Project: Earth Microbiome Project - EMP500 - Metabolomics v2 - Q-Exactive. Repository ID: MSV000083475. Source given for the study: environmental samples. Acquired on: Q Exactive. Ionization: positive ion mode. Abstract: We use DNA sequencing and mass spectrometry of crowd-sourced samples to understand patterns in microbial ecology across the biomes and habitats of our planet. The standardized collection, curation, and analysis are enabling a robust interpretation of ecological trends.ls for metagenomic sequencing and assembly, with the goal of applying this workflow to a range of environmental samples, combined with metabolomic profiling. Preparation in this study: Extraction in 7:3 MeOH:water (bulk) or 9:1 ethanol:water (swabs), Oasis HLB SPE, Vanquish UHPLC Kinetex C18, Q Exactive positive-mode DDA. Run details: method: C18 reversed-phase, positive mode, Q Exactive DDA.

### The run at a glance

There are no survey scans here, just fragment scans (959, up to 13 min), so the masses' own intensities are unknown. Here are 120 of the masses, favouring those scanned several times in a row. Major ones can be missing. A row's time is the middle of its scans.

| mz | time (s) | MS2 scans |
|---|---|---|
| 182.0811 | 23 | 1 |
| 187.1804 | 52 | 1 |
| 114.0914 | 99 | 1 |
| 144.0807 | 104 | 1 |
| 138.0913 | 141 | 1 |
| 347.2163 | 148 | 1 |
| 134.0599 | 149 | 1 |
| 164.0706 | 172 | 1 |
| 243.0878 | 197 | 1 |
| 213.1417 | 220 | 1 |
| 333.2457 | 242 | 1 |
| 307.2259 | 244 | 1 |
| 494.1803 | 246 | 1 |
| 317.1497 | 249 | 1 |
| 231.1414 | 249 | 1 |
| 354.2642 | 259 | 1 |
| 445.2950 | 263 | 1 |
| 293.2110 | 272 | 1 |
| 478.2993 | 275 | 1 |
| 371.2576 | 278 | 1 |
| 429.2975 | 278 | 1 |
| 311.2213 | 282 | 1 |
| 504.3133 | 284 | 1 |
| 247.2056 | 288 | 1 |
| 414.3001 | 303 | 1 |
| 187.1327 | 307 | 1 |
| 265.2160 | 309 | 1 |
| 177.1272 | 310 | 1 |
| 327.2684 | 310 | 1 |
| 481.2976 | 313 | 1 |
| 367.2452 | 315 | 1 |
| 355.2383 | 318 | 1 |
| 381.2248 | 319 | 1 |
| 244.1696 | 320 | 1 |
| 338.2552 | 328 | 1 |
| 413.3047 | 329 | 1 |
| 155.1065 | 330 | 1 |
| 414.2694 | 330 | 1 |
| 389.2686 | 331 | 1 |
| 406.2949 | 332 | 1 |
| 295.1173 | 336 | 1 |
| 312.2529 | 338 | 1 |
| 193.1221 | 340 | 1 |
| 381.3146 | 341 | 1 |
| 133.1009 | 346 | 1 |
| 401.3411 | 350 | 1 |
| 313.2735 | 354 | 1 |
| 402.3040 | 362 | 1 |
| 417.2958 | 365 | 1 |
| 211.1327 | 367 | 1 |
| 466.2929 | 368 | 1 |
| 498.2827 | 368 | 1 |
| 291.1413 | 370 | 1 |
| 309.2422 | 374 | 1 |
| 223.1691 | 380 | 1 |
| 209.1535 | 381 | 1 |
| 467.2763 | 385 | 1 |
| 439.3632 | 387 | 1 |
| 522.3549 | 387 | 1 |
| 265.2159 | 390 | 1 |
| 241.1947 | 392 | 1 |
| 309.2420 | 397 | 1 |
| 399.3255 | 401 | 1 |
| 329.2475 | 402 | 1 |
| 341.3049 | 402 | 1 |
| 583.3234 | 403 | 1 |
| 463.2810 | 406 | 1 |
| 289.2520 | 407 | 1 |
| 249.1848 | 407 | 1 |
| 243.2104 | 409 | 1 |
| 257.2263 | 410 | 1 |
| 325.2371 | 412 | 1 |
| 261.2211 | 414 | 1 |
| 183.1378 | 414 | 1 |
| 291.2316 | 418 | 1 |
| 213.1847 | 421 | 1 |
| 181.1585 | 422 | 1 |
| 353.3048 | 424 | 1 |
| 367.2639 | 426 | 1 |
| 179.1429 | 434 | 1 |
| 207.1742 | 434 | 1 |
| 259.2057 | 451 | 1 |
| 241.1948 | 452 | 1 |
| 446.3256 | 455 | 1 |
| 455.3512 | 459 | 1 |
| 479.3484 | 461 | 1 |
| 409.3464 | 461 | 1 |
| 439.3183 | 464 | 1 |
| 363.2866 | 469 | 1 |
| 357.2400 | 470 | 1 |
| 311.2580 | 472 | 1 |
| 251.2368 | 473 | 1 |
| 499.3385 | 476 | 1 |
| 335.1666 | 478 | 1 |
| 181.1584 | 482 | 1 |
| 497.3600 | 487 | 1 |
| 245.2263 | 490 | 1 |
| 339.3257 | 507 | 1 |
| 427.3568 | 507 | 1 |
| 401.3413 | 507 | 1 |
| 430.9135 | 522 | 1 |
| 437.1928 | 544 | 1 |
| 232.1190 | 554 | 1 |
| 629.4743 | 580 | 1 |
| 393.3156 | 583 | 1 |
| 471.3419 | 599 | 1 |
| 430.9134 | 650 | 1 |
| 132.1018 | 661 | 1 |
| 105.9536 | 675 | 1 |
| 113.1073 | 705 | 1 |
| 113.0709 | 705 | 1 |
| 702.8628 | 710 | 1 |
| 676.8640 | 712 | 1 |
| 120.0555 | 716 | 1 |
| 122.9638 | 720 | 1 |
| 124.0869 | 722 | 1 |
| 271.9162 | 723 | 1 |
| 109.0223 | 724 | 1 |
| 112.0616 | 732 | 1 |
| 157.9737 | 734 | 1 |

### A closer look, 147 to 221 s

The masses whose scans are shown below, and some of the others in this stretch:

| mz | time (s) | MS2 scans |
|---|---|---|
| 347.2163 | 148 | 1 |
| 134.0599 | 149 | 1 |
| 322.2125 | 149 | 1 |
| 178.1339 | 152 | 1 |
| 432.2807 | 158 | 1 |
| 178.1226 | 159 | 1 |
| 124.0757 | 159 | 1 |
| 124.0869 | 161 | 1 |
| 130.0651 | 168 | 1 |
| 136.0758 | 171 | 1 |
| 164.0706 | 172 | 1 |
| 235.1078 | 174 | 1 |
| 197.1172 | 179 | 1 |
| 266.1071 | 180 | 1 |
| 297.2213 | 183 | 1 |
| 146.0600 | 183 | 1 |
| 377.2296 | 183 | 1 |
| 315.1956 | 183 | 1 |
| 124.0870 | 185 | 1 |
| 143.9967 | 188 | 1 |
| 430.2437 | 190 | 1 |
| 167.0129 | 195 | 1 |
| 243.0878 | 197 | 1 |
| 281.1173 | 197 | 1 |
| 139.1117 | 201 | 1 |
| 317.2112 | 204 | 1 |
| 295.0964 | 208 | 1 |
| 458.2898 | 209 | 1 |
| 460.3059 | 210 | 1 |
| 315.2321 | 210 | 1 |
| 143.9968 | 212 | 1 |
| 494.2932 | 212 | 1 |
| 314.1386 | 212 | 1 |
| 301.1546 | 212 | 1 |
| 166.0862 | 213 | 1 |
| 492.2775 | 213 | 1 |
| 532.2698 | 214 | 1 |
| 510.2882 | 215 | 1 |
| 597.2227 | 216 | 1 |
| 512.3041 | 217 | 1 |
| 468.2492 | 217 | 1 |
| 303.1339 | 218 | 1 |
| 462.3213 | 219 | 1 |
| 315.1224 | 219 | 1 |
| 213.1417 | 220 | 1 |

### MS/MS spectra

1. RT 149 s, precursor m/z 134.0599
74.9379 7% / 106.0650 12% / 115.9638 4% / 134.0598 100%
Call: Ion C8H8NO+, likely [M+H]+ of C8H7NO; structure open. Estimated probability 0.77.
Assigned peaks:
- m/z 106.0650 C7H8N+ (CO lost)
- m/z 134.0598 C8H8NO+ (precursor)
Possible structures for C8H7NO [M+H]+ (probability):
- Isoindolin-1-one, OC1=NCc2ccccc21: 0.31
- 2-Oxindole, O=C1Cc2ccccc2N1: 0.05
- not listed: 0.64

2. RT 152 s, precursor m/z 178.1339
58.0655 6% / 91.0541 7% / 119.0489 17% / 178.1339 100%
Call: Best ion formula, uncertain: C10H16N3+. Another ion of the same compound would help confirm this.

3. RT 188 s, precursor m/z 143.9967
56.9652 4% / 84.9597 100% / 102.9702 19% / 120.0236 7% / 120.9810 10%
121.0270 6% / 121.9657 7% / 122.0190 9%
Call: Likely inorganic or metal-containing ion. Estimated probability 0.80.

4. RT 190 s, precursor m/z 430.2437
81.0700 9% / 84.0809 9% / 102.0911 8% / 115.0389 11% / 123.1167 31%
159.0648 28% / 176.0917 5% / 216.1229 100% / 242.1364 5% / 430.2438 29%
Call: [M+H]+ of C21H35NO8, probably COC(=O)CCC(=O)OCCN1C(C)(C)CC(OC(=O)CCC(=O)OC)CC1(C)C. Estimated probability 0.77. Likely class: Carboxylic acids and derivatives.
Assigned peaks:
- m/z 81.0700 C6H9+
- m/z 84.0809 C5H10N+ tetrahydropyridinium (piperidine type)
- m/z 102.0911 C5H12NO+
- m/z 115.0389 C5H7O3+
- m/z 123.1167 C9H15+
- m/z 159.0648 C7H11O4+
- m/z 176.0917 C7H14NO4+
- m/z 216.1229 C10H18NO4+
- m/z 430.2438 C21H36NO8+ (precursor)
Possible structures for C21H35NO8 [M+H]+ (probability):
- COC(=O)CCC(=O)OCCN1C(C)(C)CC(OC(=O)CCC(=O)OC)CC1(C)C: 0.77
- not listed: 0.23

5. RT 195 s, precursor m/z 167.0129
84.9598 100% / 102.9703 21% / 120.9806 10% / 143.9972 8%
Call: Likely inorganic or metal-containing ion. Estimated probability 0.80.

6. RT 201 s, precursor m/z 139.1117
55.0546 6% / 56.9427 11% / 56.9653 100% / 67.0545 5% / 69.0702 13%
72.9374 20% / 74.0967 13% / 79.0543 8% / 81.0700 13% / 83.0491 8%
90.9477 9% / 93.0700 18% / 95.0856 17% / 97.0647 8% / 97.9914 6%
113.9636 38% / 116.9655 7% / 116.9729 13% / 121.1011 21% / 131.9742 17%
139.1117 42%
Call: Ion formula C9H15O+; adduct and structure open. Much of the strong signal is not assigned to this ion.

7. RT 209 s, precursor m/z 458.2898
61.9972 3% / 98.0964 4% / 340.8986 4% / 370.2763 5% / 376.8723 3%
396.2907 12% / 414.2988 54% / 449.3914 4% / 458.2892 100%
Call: Ion formula C27H40NO5+; adduct and structure open. A better scan would help confirm this. Estimated probability 0.90.
Assigned peaks:
- m/z 98.0964 C6H12N+
- m/z 396.2907 C26H38NO2+ (CH2O3 lost)
- m/z 414.2988 C26H40NO3+ (CO2 lost)
- m/z 458.2892 C27H40NO5+ (precursor)
Possible structures for C27H41NO6 [M+H-H2O]+ (probability):
- Hydrocortamate, CCN(CC)CC(=O)OCC(=O)C1(O)CCC2C3CCC4=CC(=O)CCC4(C)C3C(O)CC21C: 0.25
- not listed: 0.75

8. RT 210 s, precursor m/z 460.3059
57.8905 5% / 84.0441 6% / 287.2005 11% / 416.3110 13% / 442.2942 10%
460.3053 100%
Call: Best ion formula, uncertain: C27H42NO5+. Estimated probability 0.90. Likely class: Steroids and steroid derivatives.
Assigned peaks:
- m/z 84.0441 C4H6NO+
- m/z 287.2005 C19H27O2+
- m/z 442.2942 C27H40NO4+ (H2O lost)
- m/z 460.3053 C27H42NO5+ (precursor)
Possible structures for C27H41NO5 [M+H]+ (probability):
- CC1C2C(CC3C4CC=C5CC(O)CCC5(C)C4CC(O)C32C)OC12CCC(C(=O)O)CN2: 0.12
- not listed: 0.88

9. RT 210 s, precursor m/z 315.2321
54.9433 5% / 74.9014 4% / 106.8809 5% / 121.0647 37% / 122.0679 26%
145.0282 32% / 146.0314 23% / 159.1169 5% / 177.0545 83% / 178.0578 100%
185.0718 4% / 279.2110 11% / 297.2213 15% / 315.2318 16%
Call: Ion formula C21H31O2+; adduct and structure open. A better scan would help confirm this. Much of the strong signal is not assigned to this ion.

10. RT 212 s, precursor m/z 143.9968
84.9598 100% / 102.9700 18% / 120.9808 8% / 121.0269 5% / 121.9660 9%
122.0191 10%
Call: Likely inorganic or metal-containing ion. Estimated probability 0.80.

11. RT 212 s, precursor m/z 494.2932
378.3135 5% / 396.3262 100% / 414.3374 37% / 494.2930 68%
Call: Ion C27H44NO5S+, likely [M+H]+ of C27H43NO5S; structure open. Estimated probability 0.85. Likely class: Steroids and steroid derivatives.
Assigned peaks:
- m/z 396.3262 C27H42NO+ (H2O4S lost)
- m/z 414.3374 C27H44NO2+ (SO3 lost)
- m/z 494.2930 C27H44NO5S+ (precursor)
Possible structures for C27H43NO5S [M+H]+ (probability):
- CC1CCC2(NC1)OC1CC3C4CC=C5CC(OS(=O)(=O)O)CCC5(C)C4CCC3(C)C1C2C (in silico): 0.14
- not listed: 0.86

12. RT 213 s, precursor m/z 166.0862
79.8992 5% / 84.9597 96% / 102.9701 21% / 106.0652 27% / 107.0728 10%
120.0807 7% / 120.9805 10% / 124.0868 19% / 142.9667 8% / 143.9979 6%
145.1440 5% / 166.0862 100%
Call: Ion formula C9H12NO2+; adduct and structure open.

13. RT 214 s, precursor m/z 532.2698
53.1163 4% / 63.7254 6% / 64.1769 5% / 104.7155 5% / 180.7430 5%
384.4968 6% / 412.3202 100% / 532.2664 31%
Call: Best ion formula, uncertain: C27H43NNaO6S+. Another ion of the same compound would help confirm this.

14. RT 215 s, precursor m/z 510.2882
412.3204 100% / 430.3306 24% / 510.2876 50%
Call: Best ion formula, uncertain: C27H44NO6S+. Estimated probability 0.73. Likely class: Steroids and steroid derivatives.
Assigned peaks:
- m/z 412.3204 C27H42NO2+ (H2O4S lost)
- m/z 430.3306 C27H44NO3+ (SO3 lost)
- m/z 510.2876 C27H44NO6S+ (precursor)

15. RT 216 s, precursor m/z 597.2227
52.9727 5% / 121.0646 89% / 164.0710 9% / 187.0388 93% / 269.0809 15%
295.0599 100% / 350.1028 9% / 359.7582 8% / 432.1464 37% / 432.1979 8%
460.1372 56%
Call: Tentatively Cannabisin B, O=C(NCCc1ccc(O)cc1)C1=Cc2cc(O)c(O)cc2C(c2ccc(O)c(O)c2)C1C(=O)NCCc1ccc(O)cc1 (C34H32N2O8, [M+H]+). Estimated probability 0.53.
Assigned peaks:
- m/z 121.0646 C8H9O+
- m/z 164.0710 C9H10NO2+
- m/z 187.0388 C11H7O3+
- m/z 269.0809 C16H13O4+
- m/z 295.0599 C17H11O5+
- m/z 350.1028 C20H16NO5+
- m/z 432.1464 C28H20N2O3+•
Possible structures for C34H32N2O8 [M+H]+ (probability):
- Cannabisin B, O=C(NCCc1ccc(O)cc1)C1=Cc2cc(O)c(O)cc2C(c2ccc(O)c(O)c2)C1C(=O)NCCc1ccc(O)cc1: 0.53
- O=C(C=C1c2ccc(O)c(O)c2C(c2ccc(O)c(O)c2)C1C(=O)NCCc1ccc(O)cc1)NCCc1ccc(O)cc1: 0.05
- O=C(C=C1c2cc(O)c(O)cc2C(c2ccc(O)c(O)c2)C1C(=O)NCCc1ccc(O)cc1)NCCc1ccc(O)cc1: 0.04
- O=C(NCCc1ccc(O)cc1)C1C(=Cc2ccc(O)c(O)c2)C(=O)N(CCc2ccc(O)cc2)C1c1ccc(O)c(O)c1: 0.03
- not listed: 0.35

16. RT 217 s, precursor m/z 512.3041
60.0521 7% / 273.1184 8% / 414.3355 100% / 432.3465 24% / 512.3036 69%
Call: Best ion formula, uncertain: C27H46NO6S+. Estimated probability 0.90. Likely class: Steroids and steroid derivatives.
Assigned peaks:
- m/z 414.3355 C27H44NO2+ (H2O4S lost)
- m/z 432.3465 C27H46NO3+ (SO3 lost)
- m/z 512.3036 C27H46NO6S+ (precursor)

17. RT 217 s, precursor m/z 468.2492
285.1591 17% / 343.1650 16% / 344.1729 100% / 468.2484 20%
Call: Candidate ion formulas, none certain: C26H34N3O5+ 0.85. The first would be C26H33N3O5 as [M+H]+. Under C26H34N3O5+: peaks explained: 343.1650 C19H23N2O4+, 285.1591 C17H21N2O2+.

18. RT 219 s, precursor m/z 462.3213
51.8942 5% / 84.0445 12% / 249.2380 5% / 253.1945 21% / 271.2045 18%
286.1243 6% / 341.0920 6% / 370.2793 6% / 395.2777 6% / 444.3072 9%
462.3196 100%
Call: Best ion formula, uncertain: C27H44NO5+. Estimated probability 0.88.
Assigned peaks:
- m/z 84.0445 C4H6NO+
- m/z 253.1945 C19H25+
- m/z 271.2045 C19H27O+
- m/z 395.2777 C23H39O5+ (C4H5N lost)
- m/z 462.3196 C27H44NO5+ (precursor)
Possible structures (probability):
- CC12CCC3C(CC=C4CC(OC(=O)CCCCCCC(=O)O)CCC43C)C1CCC2=O as [M+NH4]+: 0.22
- CC1CCC2(OC1)OC1CC3C4CC(=O)C5(O)CC(O)C(N)CC5(C)C4CCC3(C)C1C2C as [M+H]+: 0.04
- CC12CC(=O)C3C(CCC4CC(O)CCC43C)C1CCC2C(=O)OCCCN1CCOCC1 as [M+H]+: 0.03
- not listed: 0.71

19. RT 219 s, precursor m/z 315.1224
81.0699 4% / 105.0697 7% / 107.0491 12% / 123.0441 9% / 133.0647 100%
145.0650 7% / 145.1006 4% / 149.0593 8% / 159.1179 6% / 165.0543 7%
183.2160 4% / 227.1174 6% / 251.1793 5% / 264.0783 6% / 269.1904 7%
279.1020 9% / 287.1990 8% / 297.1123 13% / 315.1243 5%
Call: Ion C18H19O5+, likely [M+H]+ of C18H18O5; structure open. Estimated probability 0.96. Likely class: Furanoid lignans.
Assigned peaks:
- m/z 81.0699 C6H9+
- m/z 105.0697 C8H9+
- m/z 107.0491 C7H7O+
- m/z 123.0441 C7H7O2+
- m/z 133.0647 C9H9O+
- m/z 145.0650 C10H9O+
- m/z 145.1006 C11H13+
- m/z 149.0593 C9H9O2+
- m/z 165.0543 C9H9O3+
- m/z 279.1020 C18H15O3+ (2 H2O lost)
- m/z 297.1123 C18H17O4+ (H2O lost)
- m/z 315.1243 C18H19O5+ (precursor)
Possible structures for C18H18O5 [M+H]+ (probability):
- 5-Hydroxyenterolactone, O=C1OCC(Cc2cccc(O)c2)C1Cc1cc(O)cc(O)c1: 0.26
- 4'-Hydroxyenterolactone, O=C1OCC(Cc2ccc(O)c(O)c2)C1Cc1cccc(O)c1: 0.10
- 4-Hydroxyenterolactone, O=C1OCC(Cc2cccc(O)c2)C1Cc1ccc(O)c(O)c1: 0.08
- 6'-Hydroxyenterolactone, O=C1OCC(Cc2cc(O)ccc2O)C1Cc1cccc(O)c1: 0.04
- 6-Hydroxyenterolactone, O=C1OCC(Cc2cccc(O)c2)C1Cc1cc(O)ccc1O: 0.04
- not listed: 0.48

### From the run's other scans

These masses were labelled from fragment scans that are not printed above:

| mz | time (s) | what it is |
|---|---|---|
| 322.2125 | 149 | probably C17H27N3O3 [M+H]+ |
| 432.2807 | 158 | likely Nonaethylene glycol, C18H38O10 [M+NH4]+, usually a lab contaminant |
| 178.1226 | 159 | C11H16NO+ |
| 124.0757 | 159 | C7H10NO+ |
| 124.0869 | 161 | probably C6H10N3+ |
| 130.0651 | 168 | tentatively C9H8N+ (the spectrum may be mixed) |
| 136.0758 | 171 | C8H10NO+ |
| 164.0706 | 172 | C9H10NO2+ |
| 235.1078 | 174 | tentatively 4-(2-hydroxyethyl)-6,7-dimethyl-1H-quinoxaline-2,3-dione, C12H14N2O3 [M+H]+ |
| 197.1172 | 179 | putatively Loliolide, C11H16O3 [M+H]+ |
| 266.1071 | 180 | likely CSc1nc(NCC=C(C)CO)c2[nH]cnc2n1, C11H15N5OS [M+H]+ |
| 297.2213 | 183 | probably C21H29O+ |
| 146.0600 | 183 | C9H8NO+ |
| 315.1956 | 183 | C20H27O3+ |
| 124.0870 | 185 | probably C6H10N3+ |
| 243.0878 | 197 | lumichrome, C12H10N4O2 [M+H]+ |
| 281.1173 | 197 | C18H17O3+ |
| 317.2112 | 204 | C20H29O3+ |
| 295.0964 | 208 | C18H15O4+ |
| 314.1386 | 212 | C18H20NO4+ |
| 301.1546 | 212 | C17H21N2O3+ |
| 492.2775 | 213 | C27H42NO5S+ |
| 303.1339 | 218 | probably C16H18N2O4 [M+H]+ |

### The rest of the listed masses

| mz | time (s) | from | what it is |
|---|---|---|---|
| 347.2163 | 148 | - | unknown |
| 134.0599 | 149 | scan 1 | probably C8H7NO [M+H]+ |
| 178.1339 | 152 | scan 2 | tentatively C10H16N3+ |
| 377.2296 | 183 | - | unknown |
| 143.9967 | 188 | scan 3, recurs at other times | probably an inorganic or metal-containing ion (perhaps background, or a peak's tail) |
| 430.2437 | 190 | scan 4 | likely COC(=O)CCC(=O)OCCN1C(C)(C)CC(OC(=O)CCC(=O)OC)CC1(C)C, C21H35NO8 [M+H]+, usually a lab contaminant |
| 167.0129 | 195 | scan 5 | probably an inorganic or metal-containing ion |
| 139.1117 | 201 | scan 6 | probably C9H15O+ (the spectrum may be mixed) |
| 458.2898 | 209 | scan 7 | probably C27H40NO5+ |
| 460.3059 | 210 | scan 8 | tentatively C27H42NO5+ |
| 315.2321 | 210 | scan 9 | probably C21H31O2+ (the spectrum may be mixed) |
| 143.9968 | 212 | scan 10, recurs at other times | probably an inorganic or metal-containing ion (perhaps background, or a peak's tail) |
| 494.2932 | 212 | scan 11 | probably C27H43NO5S [M+H]+ |
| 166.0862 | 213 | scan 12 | probably C9H12NO2+ |
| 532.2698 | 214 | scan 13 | tentatively C27H43NNaO6S+ |
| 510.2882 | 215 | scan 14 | tentatively C27H44NO6S+ |
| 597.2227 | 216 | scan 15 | tentatively Cannabisin B, C34H32N2O8 [M+H]+ |
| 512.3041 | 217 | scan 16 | tentatively C27H46NO6S+ |
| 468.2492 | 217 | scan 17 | unknown |
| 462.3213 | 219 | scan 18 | tentatively C27H44NO5+ |
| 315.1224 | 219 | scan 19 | probably C18H18O5 [M+H]+ |
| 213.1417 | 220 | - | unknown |